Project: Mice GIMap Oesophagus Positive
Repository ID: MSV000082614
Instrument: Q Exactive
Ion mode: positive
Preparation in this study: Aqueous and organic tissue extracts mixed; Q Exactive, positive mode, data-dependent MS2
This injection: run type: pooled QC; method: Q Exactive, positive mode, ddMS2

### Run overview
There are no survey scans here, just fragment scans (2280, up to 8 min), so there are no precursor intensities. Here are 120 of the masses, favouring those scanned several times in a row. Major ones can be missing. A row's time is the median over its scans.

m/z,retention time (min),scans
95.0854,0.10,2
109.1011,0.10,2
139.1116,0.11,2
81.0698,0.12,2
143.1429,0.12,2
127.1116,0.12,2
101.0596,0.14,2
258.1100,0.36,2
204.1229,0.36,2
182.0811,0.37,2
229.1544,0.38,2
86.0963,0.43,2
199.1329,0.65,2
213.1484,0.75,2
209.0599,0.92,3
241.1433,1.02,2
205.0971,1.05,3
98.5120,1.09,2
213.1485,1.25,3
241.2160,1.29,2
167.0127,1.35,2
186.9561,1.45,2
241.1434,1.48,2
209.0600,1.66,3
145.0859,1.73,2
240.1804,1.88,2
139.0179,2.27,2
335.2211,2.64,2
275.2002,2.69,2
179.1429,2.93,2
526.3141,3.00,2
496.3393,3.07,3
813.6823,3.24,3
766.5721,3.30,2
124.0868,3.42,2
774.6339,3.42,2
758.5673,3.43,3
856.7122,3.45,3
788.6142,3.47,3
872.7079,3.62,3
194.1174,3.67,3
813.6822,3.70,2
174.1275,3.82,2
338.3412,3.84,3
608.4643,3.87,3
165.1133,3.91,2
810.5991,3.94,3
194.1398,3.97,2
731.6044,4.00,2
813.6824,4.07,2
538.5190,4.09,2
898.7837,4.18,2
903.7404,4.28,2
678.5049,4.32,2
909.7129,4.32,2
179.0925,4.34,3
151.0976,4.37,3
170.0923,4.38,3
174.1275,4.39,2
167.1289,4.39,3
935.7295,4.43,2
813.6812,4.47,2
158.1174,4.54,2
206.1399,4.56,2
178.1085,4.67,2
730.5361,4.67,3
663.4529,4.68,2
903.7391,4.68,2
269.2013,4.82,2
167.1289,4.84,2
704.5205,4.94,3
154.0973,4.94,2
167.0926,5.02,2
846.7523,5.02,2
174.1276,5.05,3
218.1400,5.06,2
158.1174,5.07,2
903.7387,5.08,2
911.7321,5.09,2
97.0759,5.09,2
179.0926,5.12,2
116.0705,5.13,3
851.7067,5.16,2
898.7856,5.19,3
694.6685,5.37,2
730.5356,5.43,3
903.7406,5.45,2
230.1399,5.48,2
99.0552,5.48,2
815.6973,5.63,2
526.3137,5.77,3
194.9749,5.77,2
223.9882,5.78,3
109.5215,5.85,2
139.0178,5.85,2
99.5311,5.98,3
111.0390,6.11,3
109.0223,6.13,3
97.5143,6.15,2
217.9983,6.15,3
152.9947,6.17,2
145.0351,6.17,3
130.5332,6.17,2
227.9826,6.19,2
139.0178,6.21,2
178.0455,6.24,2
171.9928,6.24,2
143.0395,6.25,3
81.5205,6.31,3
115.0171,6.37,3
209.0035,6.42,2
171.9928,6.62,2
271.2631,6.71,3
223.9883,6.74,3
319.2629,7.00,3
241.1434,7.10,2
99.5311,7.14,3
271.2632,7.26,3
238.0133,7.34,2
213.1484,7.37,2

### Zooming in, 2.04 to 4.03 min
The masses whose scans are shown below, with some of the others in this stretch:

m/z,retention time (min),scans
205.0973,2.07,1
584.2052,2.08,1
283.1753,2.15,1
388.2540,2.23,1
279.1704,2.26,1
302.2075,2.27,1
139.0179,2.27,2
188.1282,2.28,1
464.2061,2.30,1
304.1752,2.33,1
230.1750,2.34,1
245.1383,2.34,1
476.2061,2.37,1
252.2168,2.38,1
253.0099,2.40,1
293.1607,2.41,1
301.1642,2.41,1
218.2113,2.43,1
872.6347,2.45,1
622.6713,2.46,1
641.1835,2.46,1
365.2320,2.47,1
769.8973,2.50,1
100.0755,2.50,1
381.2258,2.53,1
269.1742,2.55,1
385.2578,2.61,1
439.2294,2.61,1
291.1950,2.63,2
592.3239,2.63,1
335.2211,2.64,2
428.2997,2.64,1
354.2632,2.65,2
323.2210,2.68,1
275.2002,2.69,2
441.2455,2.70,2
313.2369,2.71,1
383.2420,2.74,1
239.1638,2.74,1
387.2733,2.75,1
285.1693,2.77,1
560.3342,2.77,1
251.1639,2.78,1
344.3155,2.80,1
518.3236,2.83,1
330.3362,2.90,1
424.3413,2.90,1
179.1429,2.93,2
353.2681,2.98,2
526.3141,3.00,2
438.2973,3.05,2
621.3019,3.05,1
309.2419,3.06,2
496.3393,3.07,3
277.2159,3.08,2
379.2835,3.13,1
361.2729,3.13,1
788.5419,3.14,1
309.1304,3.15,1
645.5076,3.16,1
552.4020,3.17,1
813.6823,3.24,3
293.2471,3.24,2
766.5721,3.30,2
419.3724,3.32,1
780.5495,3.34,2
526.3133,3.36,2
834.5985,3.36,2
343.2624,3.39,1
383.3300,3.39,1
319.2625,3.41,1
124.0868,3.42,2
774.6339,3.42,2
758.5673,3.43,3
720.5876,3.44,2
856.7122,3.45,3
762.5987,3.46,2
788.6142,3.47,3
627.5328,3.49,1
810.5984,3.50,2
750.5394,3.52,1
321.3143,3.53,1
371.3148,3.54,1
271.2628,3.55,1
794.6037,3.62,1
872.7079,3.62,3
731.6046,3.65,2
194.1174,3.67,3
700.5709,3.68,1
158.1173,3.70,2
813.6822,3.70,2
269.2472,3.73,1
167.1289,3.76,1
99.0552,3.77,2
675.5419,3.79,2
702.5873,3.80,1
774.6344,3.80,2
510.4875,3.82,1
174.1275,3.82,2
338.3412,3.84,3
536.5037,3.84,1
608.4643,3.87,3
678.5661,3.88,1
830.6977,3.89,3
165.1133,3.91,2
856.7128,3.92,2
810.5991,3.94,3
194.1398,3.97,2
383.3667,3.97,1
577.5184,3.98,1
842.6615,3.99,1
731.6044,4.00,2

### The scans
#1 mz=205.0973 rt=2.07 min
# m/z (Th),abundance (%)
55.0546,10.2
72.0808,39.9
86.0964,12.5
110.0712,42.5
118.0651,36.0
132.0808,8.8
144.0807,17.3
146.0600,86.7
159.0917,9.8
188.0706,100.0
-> [M+H]+ of C11H12N2O2; best candidate, uncertain: Tryptophan, NC(Cc1c[nH]c2ccccc12)C(=O)O. Class: Indoles and derivatives.
Chance of each structure for C11H12N2O2 [M+H]+:
  Tryptophan, NC(Cc1c[nH]c2ccccc12)C(=O)O, p=65%
  2-(1H-indol-3-ylmethylamino)acetic acid, O=C(O)CNCc1c[nH]c2ccccc12, p=4%
  none of these, p=31%
Annotated peaks:
  55.0546 C4H7+ (C7H6N2O2 lost)
  118.0651 C8H8N+ (C3H5NO2 lost)
  132.0808 C9H10N+ (C2H3NO2 lost)
  144.0807 C10H10N+ (CH3NO2 lost)
  146.0600 C9H8NO+ (C2H5NO lost)
  159.0917 C10H11N2+ (CH2O2 lost)
  188.0706 C11H10NO2+ (NH3 lost)

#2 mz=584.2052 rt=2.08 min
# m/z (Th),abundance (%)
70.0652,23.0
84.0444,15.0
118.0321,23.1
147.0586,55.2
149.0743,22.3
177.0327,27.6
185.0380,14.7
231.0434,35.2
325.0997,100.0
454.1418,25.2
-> C21H38N5O10S2+; most likely C21H37N5O10S2 as [M+H]+. No structure assigned.
Chance of each structure for C21H37N5O10S2 [M+H]+:
  CC(C)(CO)C(O)C(=O)NCCC(=O)NCCSSCC(NC(=O)CCC(N)C(=O)O)C(=O)NCC(=O)O (in silico), p=23%
  none of these, p=77%
Annotated peaks:
  70.0652 C4H8N+
  84.0444 C4H6NO+
  118.0321 C4H8NOS+
  147.0586 C5H11N2OS+
  149.0743 C5H13N2OS+
  454.1418 C15H28N5O7S2+ (C6H10O3 lost)

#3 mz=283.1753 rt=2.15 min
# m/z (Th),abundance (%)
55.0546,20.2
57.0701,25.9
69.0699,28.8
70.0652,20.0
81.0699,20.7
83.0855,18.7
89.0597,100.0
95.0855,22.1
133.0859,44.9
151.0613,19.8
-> By mass alone: 151.0613 C6H7N4O+, 133.0859 C6H13O3+, 89.0597 C4H9O2+, 83.0855 C6H11+, 81.0699 C6H9+, 70.0652 C4H8N+, 69.0699 C5H9+, 57.0701 C4H9+, 55.0546 C4H7+. Ranked ion formulas (unconfirmed): C13H23N4O3+ 0.08.

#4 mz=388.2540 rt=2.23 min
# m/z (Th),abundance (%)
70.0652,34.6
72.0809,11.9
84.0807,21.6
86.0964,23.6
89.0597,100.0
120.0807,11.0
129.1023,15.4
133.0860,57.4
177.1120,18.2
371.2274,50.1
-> Ion formula C16H38NO9+; adduct and structure open. Class: Organooxygen compounds.
Annotated peaks:
  89.0597 C4H9O2+
  133.0860 C6H13O3+
  177.1120 C8H17O4+
  371.2274 C16H35O9+ (NH3 lost)

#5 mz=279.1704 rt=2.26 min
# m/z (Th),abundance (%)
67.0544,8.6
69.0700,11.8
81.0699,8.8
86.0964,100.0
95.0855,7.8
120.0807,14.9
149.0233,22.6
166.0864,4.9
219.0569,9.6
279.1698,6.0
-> C15H23N2O3+; most likely C15H22N2O3 as [M+H]+. No structure assigned. Class: Carboxylic acids and derivatives.
Chance of each structure for C15H22N2O3 [M+H]+:
  H-Ile-Phe, CCC(C)C(N)C(=O)NC(Cc1ccccc1)C(=O)O, p=17%
  H-Leu-Phe-OH, CC(C)CC(N)C(=O)NC(Cc1ccccc1)C(=O)O, p=6%
  none of these, p=77%
Annotated peaks:
  67.0544 C5H7+
  69.0700 C5H9+
  81.0699 C6H9+ (C9H14N2O3 lost)
  86.0964 C5H12N+ (C10H11NO3 lost)
  95.0855 C7H11+ (C8H12N2O3 lost)
  120.0807 C8H10N+ (C7H13NO3 lost)
  149.0233 C8H5O3+ (C7H18N2 lost)
  166.0864 C9H12NO2+ (C6H11NO lost)
  279.1698 C15H23N2O3+ (precursor)

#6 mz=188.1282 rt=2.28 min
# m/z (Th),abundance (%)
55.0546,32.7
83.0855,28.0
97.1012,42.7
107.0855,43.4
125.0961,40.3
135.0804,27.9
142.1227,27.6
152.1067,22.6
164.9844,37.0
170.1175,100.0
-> C9H18NO3+; most likely C9H17NO3 as [M+H]+. No structure assigned. Class: Fatty Acyls.
Chance of each structure for C9H17NO3 [M+H]+:
  9-amino-9-oxononanoic acid, NC(=O)CCCCCCCC(=O)O, p=52%
  8-amino-7-oxononanoic acid, CC(N)C(=O)CCCCCC(=O)O, p=7%
  8-amino-2-methyl-8-oxooctanoic acid, CC(CCCCCC(N)=O)C(=O)O, p=5%
  none of these, p=36%
Annotated peaks:
  55.0546 C4H7+ (C5H11NO3 lost)
  83.0855 C6H11+ (C3H7NO3 lost)
  97.1012 C7H13+ (C2H5NO3 lost)
  107.0855 C8H11+
  125.0961 C8H13O+ (CH5NO2 lost)
  135.0804 C9H11O+ (2 H2O + NH3 lost)
  142.1227 C8H16NO+ (CH2O2 lost)
  152.1067 C9H14NO+ (2 H2O lost)
  170.1175 C9H16NO2+ (H2O lost)

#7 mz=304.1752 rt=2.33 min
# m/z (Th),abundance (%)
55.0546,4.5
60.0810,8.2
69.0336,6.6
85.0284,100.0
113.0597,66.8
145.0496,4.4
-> Lipid: CAR 7:1;O2 (C14H25NO6, [M+H]+).
Annotated peaks:
  55.0546 C4H7+
  60.0810 C3H10N+
  69.0336 C4H5O+
  85.0284 C4H5O2+
  113.0597 C6H9O2+ (C8H17NO4 lost)
  145.0496 C6H9O4+ (C8H17NO2 lost)

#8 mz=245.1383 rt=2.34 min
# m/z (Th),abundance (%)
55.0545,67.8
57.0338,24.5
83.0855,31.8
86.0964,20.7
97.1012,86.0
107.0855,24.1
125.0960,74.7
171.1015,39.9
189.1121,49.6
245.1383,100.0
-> C12H21O5+ fits the precursor's mass; [M+H]+ of C12H20O5. Structure not assigned.
Annotated peaks:
  55.0545 C4H7+ (C8H14O5 lost)
  57.0338 C3H5O+ (C9H16O4 lost)
  83.0855 C6H11+ (C6H10O5 lost)
  97.1012 C7H13+ (C5H8O5 lost)
  107.0855 C8H11+ (C4H10O5 lost)
  125.0960 C8H13O+ (C4H8O4 lost)
  171.1015 C9H15O3+ (C3H6O2 lost)
  189.1121 C9H17O4+ (C3H4O lost)
  245.1383 C12H21O5+ (precursor)

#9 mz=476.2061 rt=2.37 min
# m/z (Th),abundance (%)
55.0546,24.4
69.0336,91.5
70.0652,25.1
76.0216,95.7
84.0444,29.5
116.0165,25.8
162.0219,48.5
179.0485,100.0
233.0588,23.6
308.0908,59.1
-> Ion formula probably C20H34N3O8S+. Class: Carboxylic acids and derivatives.
Chance of each structure for C20H33N3O8S [M+H]+:
  CCCCCC1OC1C(CC=O)SCC(NC(=O)CCC(N)C(=O)O)C(=O)NCC(=O)O (in silico), p=7%
  CCCCCC(O)C(C=CC=O)SCC(NC(=O)CCC(N)C(=O)O)C(=O)NCC(=O)O (in silico), p=4%
  none of these, p=89%
Annotated peaks:
  55.0546 C4H7+
  69.0336 C4H5O+
  70.0652 C4H8N+
  76.0216 C2H6NS+
  84.0444 C4H6NO+
  116.0165 C4H6NOS+
  162.0219 C5H8NO3S+
  308.0908 C10H18N3O6S+ (C10H16O2 lost)

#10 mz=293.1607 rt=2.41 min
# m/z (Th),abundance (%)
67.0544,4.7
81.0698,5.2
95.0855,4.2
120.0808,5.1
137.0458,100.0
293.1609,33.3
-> Ion C14H21N4O3+; neutral C14H20N4O3, RDBE 7; structure open.
Annotated peaks:
  67.0544 C5H7+
  81.0698 C6H9+
  95.0855 C7H11+ (C7H10N4O3 lost)
  120.0808 C8H10N+ (C6H11N3O3 lost)
  137.0458 C5H5N4O+ (C9H16O2 lost)
  293.1609 C14H21N4O3+ (precursor)

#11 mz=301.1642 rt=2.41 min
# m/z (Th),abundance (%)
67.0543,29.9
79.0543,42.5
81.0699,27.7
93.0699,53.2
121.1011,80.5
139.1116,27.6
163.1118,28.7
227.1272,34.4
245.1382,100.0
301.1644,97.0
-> Ion formula C15H25O6+; adduct and structure open.
Annotated peaks:
  67.0543 C5H7+
  79.0543 C6H7+
  81.0699 C6H9+
  93.0699 C7H9+
  121.1011 C9H13+ (C6H12O6 lost)
  139.1116 C9H15O+ (C6H10O5 lost)
  163.1118 C11H15O+ (C4H10O5 lost)
  227.1272 C12H19O4+ (C3H6O2 lost)
  245.1382 C12H21O5+ (C3H4O lost)
  301.1644 C15H25O6+ (precursor)

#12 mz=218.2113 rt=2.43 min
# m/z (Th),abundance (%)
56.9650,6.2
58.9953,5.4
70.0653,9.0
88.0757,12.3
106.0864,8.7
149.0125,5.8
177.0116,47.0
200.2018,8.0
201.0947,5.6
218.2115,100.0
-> Ion formula C12H28NO2+; adduct and structure open.

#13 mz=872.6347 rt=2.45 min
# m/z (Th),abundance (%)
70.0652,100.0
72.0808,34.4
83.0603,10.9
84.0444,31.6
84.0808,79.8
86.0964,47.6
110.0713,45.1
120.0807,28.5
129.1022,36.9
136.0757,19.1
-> By mass alone: 136.0757 C8H10NO+, 129.1022 C6H13N2O+, 120.0807 C8H10N+, 110.0713 C5H8N3+, 86.0964 C5H12N+, 84.0808 C5H10N+, 84.0444 C4H6NO+, 83.0603 C4H7N2+, 72.0808 C4H10N+, 70.0652 C4H8N+.

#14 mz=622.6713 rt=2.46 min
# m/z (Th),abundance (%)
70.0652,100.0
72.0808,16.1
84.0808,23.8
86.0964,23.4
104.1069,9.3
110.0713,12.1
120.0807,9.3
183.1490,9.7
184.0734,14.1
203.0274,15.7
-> By mass alone: 120.0807 C8H10N+, 110.0713 C5H8N3+, 104.1069 C5H14NO+, 86.0964 C5H12N+, 84.0808 C5H10N+, 72.0808 C4H10N+, 70.0652 C4H8N+.

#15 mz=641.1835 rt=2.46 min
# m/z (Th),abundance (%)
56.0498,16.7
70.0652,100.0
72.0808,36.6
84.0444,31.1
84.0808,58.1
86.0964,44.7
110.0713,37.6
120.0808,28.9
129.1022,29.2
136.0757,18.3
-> By mass alone: 136.0757 C8H10NO+, 129.1022 C6H13N2O+, 120.0808 C8H10N+, 110.0713 C5H8N3+, 86.0964 C5H12N+, 84.0808 C5H10N+, 84.0444 C4H6NO+, 72.0808 C4H10N+, 70.0652 C4H8N+, 56.0498 C3H6N+.

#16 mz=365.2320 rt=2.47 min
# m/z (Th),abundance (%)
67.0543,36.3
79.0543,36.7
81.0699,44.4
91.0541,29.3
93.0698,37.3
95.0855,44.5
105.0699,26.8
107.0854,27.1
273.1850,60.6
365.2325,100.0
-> Ion formula C21H33O5+; adduct and structure open.
Annotated peaks:
  67.0543 C5H7+
  79.0543 C6H7+
  81.0699 C6H9+
  91.0541 C7H7+
  93.0698 C7H9+
  95.0855 C7H11+
  105.0699 C8H9+
  107.0854 C8H11+
  273.1850 C18H25O2+ (C3H8O3 lost)
  365.2325 C21H33O5+ (precursor)

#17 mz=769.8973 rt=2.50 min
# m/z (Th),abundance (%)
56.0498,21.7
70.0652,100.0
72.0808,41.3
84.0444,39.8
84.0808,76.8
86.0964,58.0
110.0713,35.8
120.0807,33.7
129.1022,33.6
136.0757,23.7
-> By mass alone: 136.0757 C8H10NO+, 129.1022 C6H13N2O+, 120.0807 C8H10N+, 110.0713 C5H8N3+, 86.0964 C5H12N+, 84.0808 C5H10N+, 84.0444 C4H6NO+, 72.0808 C4H10N+, 70.0652 C4H8N+, 56.0498 C3H6N+.

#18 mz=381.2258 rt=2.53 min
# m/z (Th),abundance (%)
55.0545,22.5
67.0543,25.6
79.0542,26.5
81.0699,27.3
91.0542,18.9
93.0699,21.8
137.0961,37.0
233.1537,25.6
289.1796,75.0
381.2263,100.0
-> Ion formula probably C21H33O6+.
Annotated peaks:
  55.0545 C4H7+
  67.0543 C5H7+
  79.0542 C6H7+
  81.0699 C6H9+
  91.0542 C7H7+
  93.0699 C7H9+
  137.0961 C9H13O+
  233.1537 C15H21O2+ (C6H12O4 lost)
  289.1796 C18H25O3+ (C3H8O3 lost)
  381.2263 C21H33O6+ (precursor)

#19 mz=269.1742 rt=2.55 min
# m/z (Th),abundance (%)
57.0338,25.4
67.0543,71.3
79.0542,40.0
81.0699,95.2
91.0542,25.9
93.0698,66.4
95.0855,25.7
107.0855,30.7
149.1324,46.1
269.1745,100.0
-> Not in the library, but it fragments like MG 18:3 offset by -84.0939 = -C6H12. Ion C15H25O4+, neutral C15H24O4. Probably C6H12 fewer (shorter chain); the site is not known. The formula is firmer than the structure.
Annotated peaks:
  57.0338 C3H5O+
  67.0543 C5H7+
  79.0542 C6H7+ (C9H18O4 lost)
  81.0699 C6H9+ (C9H16O4 lost)
  91.0542 C7H7+ (C8H18O4 lost)
  93.0698 C7H9+ (C8H16O4 lost)
  95.0855 C7H11+ (C8H14O4 lost)
  107.0855 C8H11+ (C7H14O4 lost)
  149.1324 C11H17+ (C4H8O4 lost)
  269.1745 C15H25O4+ (precursor)

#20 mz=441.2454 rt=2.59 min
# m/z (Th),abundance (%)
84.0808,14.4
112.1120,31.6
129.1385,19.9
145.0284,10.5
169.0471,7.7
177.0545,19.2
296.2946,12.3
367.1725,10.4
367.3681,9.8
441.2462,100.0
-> By mass alone: 129.1385 C7H17N2+, 112.1120 C7H14N+, 84.0808 C5H10N+.

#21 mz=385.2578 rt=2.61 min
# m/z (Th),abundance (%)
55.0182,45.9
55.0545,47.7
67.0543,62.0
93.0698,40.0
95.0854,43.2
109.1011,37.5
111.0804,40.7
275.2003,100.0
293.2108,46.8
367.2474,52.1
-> Ion formula C21H37O6+; adduct and structure open.
Annotated peaks:
  55.0182 C3H3O+
  55.0545 C4H7+
  67.0543 C5H7+
  93.0698 C7H9+
  95.0854 C7H11+
  109.1011 C8H13+
  111.0804 C7H11O+
  275.2003 C18H27O2+
  293.2108 C18H29O3+ (C3H8O3 lost)
  367.2474 C21H35O5+ (H2O lost)

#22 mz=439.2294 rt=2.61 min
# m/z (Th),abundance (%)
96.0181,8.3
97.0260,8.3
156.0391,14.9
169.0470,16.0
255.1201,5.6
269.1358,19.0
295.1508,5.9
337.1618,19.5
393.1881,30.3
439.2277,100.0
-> C21H36NaO8+; most likely C21H36O8 as [M+Na]+. No structure assigned.
Annotated peaks:
  97.0260 C3H6NaO2+
  169.0470 C6H10NaO4+
  255.1201 C11H20NaO5+ (C10H16O3 lost)
  269.1358 C12H22NaO5+ (C9H14O3 lost)
  295.1508 C14H24NaO5+ (C7H12O3 lost)
  337.1618 C16H26NaO6+ (C5H10O2 lost)
  393.1881 C19H30NaO7+ (C2H6O lost)
  439.2277 C21H36NaO8+ (precursor)

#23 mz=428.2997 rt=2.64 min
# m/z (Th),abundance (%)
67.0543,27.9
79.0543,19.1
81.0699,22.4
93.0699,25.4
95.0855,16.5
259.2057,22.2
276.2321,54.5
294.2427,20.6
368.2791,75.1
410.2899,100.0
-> Ion formula C23H42NO6+; adduct and structure open.
Annotated peaks:
  67.0543 C5H7+
  79.0543 C6H7+
  81.0699 C6H9+
  93.0699 C7H9+
  95.0855 C7H11+
  276.2321 C18H30NO+ (C5H12O5 lost)
  294.2427 C18H32NO2+ (C5H10O4 lost)
  368.2791 C21H38NO4+ (C2H4O2 lost)
  410.2899 C23H40NO5+ (H2O lost)

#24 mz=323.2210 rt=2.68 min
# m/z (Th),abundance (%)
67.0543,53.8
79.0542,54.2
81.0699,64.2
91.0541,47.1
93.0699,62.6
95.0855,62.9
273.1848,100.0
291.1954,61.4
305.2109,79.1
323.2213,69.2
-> Ion formula C19H31O4+; adduct and structure open.
Annotated peaks:
  67.0543 C5H7+
  79.0542 C6H7+
  81.0699 C6H9+
  91.0541 C7H7+
  93.0699 C7H9+
  95.0855 C7H11+
  273.1848 C18H25O2+
  291.1954 C18H27O3+ (CH4O lost)
  305.2109 C19H29O3+ (H2O lost)
  323.2213 C19H31O4+ (precursor)

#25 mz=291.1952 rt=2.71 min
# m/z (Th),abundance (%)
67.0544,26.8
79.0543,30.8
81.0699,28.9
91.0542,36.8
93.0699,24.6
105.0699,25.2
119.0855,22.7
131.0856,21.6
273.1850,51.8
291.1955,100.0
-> Ion formula C18H27O3+; adduct and structure open. Possibly formed in the source.
Annotated peaks:
  67.0544 C5H7+
  79.0543 C6H7+
  81.0699 C6H9+
  91.0542 C7H7+
  93.0699 C7H9+ (C11H18O3 lost)
  105.0699 C8H9+ (C10H18O3 lost)
  119.0855 C9H11+ (C9H16O3 lost)
  131.0856 C10H11+ (C8H16O3 lost)
  273.1850 C18H25O2+ (H2O lost)
  291.1955 C18H27O3+ (precursor)

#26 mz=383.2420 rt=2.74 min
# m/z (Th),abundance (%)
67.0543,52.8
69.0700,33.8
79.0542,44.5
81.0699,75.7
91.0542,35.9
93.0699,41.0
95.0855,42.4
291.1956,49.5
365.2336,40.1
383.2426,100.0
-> Ion formula C21H35O6+; adduct and structure open.
Annotated peaks:
  67.0543 C5H7+
  69.0700 C5H9+
  79.0542 C6H7+
  81.0699 C6H9+
  91.0542 C7H7+
  93.0699 C7H9+
  95.0855 C7H11+
  291.1956 C18H27O3+ (C3H8O3 lost)
  383.2426 C21H35O6+ (precursor)

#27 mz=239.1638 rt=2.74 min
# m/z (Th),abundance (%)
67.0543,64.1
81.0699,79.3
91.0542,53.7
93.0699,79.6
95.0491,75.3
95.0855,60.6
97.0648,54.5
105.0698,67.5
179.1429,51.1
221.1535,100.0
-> Ion formula C14H23O3+; adduct and structure open.
Annotated peaks:
  67.0543 C5H7+ (C9H16O3 lost)
  81.0699 C6H9+ (C8H14O3 lost)
  91.0542 C7H7+ (C7H16O3 lost)
  93.0699 C7H9+ (C7H14O3 lost)
  95.0491 C6H7O+ (C8H16O2 lost)
  95.0855 C7H11+ (C7H12O3 lost)
  97.0648 C6H9O+ (C8H14O2 lost)
  105.0698 C8H9+ (C6H14O3 lost)
  179.1429 C12H19O+ (C2H4O2 lost)
  221.1535 C14H21O2+ (H2O lost)

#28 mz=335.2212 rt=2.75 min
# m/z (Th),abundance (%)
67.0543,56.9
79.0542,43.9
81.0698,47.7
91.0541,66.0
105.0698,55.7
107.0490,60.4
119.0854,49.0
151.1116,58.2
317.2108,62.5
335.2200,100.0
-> Ion formula C20H31O4+; adduct and structure open.
Annotated peaks:
  67.0543 C5H7+
  79.0542 C6H7+
  81.0698 C6H9+
  91.0541 C7H7+
  105.0698 C8H9+
  107.0490 C7H7O+
  119.0854 C9H11+
  151.1116 C10H15O+ (C10H16O3 lost)
  317.2108 C20H29O3+ (H2O lost)
  335.2200 C20H31O4+ (precursor)

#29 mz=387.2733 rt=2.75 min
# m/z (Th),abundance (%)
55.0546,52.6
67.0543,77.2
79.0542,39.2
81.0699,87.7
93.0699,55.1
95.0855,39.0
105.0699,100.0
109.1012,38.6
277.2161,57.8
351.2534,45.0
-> C21H39O6+; most likely C21H38O6 as [M+H]+. No structure assigned.
Annotated peaks:
  55.0546 C4H7+
  67.0543 C5H7+
  79.0542 C6H7+
  81.0699 C6H9+
  93.0699 C7H9+
  95.0855 C7H11+
  105.0699 C8H9+
  109.1012 C8H13+
  277.2161 C18H29O2+
  351.2534 C21H35O4+ (2 H2O lost)

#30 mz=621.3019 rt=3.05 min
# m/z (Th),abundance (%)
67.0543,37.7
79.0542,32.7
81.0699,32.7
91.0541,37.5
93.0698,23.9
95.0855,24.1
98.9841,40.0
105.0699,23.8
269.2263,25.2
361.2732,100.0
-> Tentatively the lipid LPI 20:4 (C29H49O12P, [M+H]+).
Annotated peaks:
  67.0543 C5H7+
  79.0542 C6H7+
  81.0699 C6H9+
  91.0541 C7H7+
  93.0698 C7H9+
  95.0855 C7H11+
  98.9841 H4O4P+
  105.0699 C8H9+
  269.2263 C20H29+
  361.2732 C23H37O3+

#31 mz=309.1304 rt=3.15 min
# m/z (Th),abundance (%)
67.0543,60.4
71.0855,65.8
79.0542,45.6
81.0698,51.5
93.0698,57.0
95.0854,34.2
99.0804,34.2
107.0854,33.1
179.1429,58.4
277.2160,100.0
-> Ion formula probably C14H22NaO6+. This ion alone may not settle the call.
Annotated peaks:
  67.0543 C5H7+
  71.0855 C5H11+
  79.0542 C6H7+
  81.0698 C6H9+
  93.0698 C7H9+
  95.0854 C7H11+
  99.0804 C6H11O+
  107.0854 C8H11+
  179.1429 C12H19O+ (C2H3NaO5 lost)

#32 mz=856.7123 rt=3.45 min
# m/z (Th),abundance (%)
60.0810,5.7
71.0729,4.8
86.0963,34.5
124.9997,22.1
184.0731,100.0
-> C50H99NO7P+; most likely C50H98NO7P as [M+H]+. No structure assigned. Class: Glycerophospholipids.
Annotated peaks:
  60.0810 C3H10N+
  86.0963 C5H12N+
  124.9997 C2H6O4P+
  184.0731 C5H15NO4P+

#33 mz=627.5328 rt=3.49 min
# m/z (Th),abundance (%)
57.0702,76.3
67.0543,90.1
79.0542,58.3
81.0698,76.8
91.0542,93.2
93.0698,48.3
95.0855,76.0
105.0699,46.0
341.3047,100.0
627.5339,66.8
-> Ion formula probably C41H71O4+.
Annotated peaks:
  57.0702 C4H9+
  67.0543 C5H7+
  79.0542 C6H7+
  81.0698 C6H9+
  91.0542 C7H7+
  93.0698 C7H9+
  95.0855 C7H11+
  105.0699 C8H9+
  341.3047 C21H41O3+
  627.5339 C41H71O4+ (precursor)

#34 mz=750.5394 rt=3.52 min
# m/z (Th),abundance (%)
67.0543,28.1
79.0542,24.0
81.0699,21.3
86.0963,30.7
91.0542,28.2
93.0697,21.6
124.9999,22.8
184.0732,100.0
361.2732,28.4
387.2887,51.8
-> Ion formula probably C41H78NNaO7P+. Class: Glycerophospholipids. This ion alone may not settle the call.
Annotated peaks:
  67.0543 C5H7+
  79.0542 C6H7+
  81.0699 C6H9+
  86.0963 C5H12N+
  91.0542 C7H7+
  93.0697 C7H9+
  361.2732 C23H37O3+
  387.2887 C25H39O3+

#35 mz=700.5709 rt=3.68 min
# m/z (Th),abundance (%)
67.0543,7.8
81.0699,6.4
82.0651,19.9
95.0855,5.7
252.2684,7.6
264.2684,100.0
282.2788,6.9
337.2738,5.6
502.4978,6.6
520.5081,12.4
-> The fragments point to hexosylceramide: HexCer 18:1;O2/16:0, C40H77NO8, [M+H]+. Double-bond positions are not determined.
Annotated peaks:
  67.0543 C5H7+
  81.0699 C6H9+
  82.0651 C5H8N+
  95.0855 C7H11+
  252.2684 C17H34N+
  264.2684 C18H34N+
  282.2788 C18H36NO+
  337.2738 C21H37O3+
  502.4978 C34H64NO+ (C6H14O7 lost)
  520.5081 C34H66NO2+ (C6H12O6 lost)

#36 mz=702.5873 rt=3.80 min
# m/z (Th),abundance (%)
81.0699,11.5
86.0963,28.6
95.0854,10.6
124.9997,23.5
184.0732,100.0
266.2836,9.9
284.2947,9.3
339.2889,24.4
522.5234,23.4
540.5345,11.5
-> Neutral losses: C6H10O5 to 540.5345, C6H12O6 to 522.5234. By mass alone: 95.0854 C7H11+, 86.0963 C5H12N+, 81.0699 C6H9+.

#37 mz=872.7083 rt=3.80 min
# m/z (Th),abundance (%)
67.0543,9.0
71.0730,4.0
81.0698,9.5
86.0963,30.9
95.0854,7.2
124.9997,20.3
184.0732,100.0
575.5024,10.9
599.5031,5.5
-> Fragments are those of a phosphatidylcholine. Mass fits PC 42:1, C50H98NO8P, as [M+H]+. Sum composition; the individual chains are not resolved.
Annotated peaks:
  67.0543 C5H7+
  81.0698 C6H9+
  86.0963 C5H12N+
  95.0854 C7H11+
  124.9997 C2H6O4P+
  184.0732 C5H15NO4P+
  575.5024 C37H67O4+

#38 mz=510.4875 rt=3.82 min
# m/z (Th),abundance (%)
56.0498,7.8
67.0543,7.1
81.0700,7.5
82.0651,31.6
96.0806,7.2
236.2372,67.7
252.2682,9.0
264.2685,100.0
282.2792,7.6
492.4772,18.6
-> Fragments are those of a ceramide. Mass fits Cer 32:1;O2, C32H63NO3, as [M+H]+.
Annotated peaks:
  56.0498 C3H6N+
  67.0543 C5H7+
  81.0700 C6H9+
  82.0651 C5H8N+
  96.0806 C6H10N+
  236.2372 C16H30N+
  252.2682 C17H34N+
  264.2685 C18H34N+
  282.2792 C18H36NO+
  492.4772 C32H62NO2+ (H2O lost)

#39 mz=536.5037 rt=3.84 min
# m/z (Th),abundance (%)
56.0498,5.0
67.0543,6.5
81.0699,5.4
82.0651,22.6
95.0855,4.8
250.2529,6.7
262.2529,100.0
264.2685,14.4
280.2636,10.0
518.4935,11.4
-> C34H66NO3+; most likely C34H65NO3 as [M+H]+. No structure assigned. Class: Sphingolipids.
Annotated peaks:
  56.0498 C3H6N+
  67.0543 C5H7+
  81.0699 C6H9+
  82.0651 C5H8N+
  95.0855 C7H11+
  250.2529 C17H32N+
  262.2529 C18H32N+
  264.2685 C18H34N+
  280.2636 C18H34NO+
  518.4935 C34H64NO2+ (H2O lost)

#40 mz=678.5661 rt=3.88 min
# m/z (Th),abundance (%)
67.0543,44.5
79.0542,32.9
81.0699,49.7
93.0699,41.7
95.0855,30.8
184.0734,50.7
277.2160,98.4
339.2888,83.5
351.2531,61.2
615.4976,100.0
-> Level 4: C41H76NO6+.
Annotated peaks:
  67.0543 C5H7+
  79.0542 C6H7+
  81.0699 C6H9+
  93.0699 C7H9+
  95.0855 C7H11+
  277.2160 C18H29O2+
  339.2888 C21H39O3+
  351.2531 C21H35O4+
  615.4976 C39H67O5+

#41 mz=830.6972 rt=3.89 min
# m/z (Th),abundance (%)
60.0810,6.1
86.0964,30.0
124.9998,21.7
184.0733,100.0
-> ether phosphatidylcholine; PC O-40:1; C48H96NO7P; [M+H]+. Sum composition; the individual chains are not resolved.
Annotated peaks:
  60.0810 C3H10N+
  86.0964 C5H12N+
  124.9998 C2H6O4P+
  184.0733 C5H15NO4P+

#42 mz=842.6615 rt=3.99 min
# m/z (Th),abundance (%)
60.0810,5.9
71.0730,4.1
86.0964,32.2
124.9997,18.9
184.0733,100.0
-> phosphatidylcholine; PC 40:2; C48H92NO8P; [M+H]+.
Annotated peaks:
  60.0810 C3H10N+
  86.0964 C5H12N+
  124.9997 C2H6O4P+
  184.0733 C5H15NO4P+

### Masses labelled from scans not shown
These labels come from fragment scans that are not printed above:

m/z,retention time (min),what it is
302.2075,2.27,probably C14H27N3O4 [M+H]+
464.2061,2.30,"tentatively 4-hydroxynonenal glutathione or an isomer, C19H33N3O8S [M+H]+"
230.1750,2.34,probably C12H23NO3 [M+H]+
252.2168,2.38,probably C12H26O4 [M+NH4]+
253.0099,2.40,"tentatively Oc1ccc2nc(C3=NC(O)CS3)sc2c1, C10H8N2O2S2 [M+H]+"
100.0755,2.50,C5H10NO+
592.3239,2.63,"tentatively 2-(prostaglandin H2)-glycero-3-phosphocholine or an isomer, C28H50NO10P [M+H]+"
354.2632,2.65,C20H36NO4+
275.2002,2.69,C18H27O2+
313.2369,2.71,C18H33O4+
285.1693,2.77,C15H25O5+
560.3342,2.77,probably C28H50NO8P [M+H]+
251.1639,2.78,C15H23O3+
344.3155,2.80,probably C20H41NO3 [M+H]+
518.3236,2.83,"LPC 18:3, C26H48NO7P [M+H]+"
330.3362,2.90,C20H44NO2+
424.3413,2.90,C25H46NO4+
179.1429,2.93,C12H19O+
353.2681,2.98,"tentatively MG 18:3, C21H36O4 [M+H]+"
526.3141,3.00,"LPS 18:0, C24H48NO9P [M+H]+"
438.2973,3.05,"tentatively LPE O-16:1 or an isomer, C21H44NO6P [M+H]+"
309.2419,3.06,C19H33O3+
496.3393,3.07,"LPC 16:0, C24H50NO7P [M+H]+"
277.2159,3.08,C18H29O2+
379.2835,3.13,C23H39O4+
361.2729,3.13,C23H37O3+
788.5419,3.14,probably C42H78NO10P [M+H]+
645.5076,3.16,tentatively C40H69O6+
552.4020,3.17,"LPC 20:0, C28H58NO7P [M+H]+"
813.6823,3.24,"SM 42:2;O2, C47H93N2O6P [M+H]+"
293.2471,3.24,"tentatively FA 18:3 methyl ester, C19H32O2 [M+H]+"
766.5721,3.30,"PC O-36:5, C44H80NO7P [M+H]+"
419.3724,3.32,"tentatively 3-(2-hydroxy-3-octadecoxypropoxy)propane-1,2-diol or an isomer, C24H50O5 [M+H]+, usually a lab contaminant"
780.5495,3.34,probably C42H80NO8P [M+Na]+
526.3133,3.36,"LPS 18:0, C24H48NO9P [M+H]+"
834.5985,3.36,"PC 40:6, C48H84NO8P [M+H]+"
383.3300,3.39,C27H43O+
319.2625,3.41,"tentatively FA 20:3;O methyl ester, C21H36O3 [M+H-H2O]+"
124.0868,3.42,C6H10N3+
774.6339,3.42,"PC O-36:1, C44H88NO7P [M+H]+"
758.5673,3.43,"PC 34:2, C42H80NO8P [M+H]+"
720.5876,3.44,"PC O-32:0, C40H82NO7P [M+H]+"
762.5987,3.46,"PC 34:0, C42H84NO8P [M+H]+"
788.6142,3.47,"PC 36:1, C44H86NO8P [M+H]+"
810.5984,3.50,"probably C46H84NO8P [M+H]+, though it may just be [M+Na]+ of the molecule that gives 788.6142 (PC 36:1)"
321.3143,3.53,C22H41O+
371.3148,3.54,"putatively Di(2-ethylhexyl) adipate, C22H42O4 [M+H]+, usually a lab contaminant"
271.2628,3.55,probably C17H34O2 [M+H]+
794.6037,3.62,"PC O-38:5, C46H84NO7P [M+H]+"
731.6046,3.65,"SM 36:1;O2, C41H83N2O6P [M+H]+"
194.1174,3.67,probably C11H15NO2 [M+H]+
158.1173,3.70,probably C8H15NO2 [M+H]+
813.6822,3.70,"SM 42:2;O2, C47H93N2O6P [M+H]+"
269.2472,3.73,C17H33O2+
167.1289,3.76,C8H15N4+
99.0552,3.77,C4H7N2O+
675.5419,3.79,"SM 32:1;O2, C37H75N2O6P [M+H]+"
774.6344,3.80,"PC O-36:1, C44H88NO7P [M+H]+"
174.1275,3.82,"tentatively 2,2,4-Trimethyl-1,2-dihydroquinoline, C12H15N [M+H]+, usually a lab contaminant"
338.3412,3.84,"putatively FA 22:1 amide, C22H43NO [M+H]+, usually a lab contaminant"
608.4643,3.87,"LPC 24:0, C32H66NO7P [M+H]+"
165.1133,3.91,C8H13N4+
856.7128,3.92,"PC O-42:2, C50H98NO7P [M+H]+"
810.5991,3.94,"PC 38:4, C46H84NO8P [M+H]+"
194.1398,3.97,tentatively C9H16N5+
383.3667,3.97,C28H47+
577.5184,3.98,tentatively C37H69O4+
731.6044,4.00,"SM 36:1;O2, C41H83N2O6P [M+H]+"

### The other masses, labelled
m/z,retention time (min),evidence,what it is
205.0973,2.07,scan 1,"tentatively Tryptophan, C11H12N2O2 [M+H]+"
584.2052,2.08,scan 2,probably C21H37N5O10S2 [M+H]+
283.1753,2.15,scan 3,unlabelled
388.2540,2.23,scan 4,C16H38NO9+
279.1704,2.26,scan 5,probably C15H22N2O3 [M+H]+
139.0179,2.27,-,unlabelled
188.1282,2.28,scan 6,probably C9H17NO3 [M+H]+
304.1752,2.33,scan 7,"CAR 7:1;O2, C14H25NO6 [M+H]+"
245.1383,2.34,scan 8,probably C12H20O5 [M+H]+
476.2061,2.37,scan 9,tentatively C20H34N3O8S+
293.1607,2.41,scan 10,C14H21N4O3+
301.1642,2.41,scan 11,C15H25O6+
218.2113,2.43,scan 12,probably C12H28NO2+
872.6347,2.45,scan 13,unlabelled
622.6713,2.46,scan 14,unlabelled
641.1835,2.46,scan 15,unlabelled
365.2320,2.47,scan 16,C21H33O5+
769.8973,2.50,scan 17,unlabelled
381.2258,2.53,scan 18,tentatively C21H33O6+
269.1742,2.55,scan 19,C15H25O4+
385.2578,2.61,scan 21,C21H37O6+
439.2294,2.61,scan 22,probably C21H36O8 [M+Na]+
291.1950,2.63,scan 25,C18H27O3+
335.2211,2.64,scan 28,C20H31O4+
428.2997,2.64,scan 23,C23H42NO6+
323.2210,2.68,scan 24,C19H31O4+
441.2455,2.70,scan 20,unlabelled
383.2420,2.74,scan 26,C21H35O6+
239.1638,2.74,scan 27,C14H23O3+
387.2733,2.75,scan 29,probably C21H38O6 [M+H]+
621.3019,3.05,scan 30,"tentatively LPI 20:4, C29H49O12P [M+H]+"
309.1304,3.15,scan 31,tentatively C14H22NaO6+
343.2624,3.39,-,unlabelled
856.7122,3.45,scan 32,probably C50H98NO7P [M+H]+
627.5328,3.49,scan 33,tentatively C41H71O4+
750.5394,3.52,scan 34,tentatively C41H78NNaO7P+
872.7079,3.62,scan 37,"PC 42:1, C50H98NO8P [M+H]+"
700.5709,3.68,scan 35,"HexCer 18:1;O2/16:0, C40H77NO8 [M+H]+"
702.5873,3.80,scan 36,unlabelled
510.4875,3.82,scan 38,"Cer 32:1;O2, C32H63NO3 [M+H]+"
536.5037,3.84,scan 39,probably C34H65NO3 [M+H]+
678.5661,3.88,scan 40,C41H76NO6+
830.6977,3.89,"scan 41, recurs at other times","PC O-40:1, C48H96NO7P [M+H]+ (perhaps background, or a peak's tail)"
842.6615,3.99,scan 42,"PC 40:2, C48H92NO8P [M+H]+"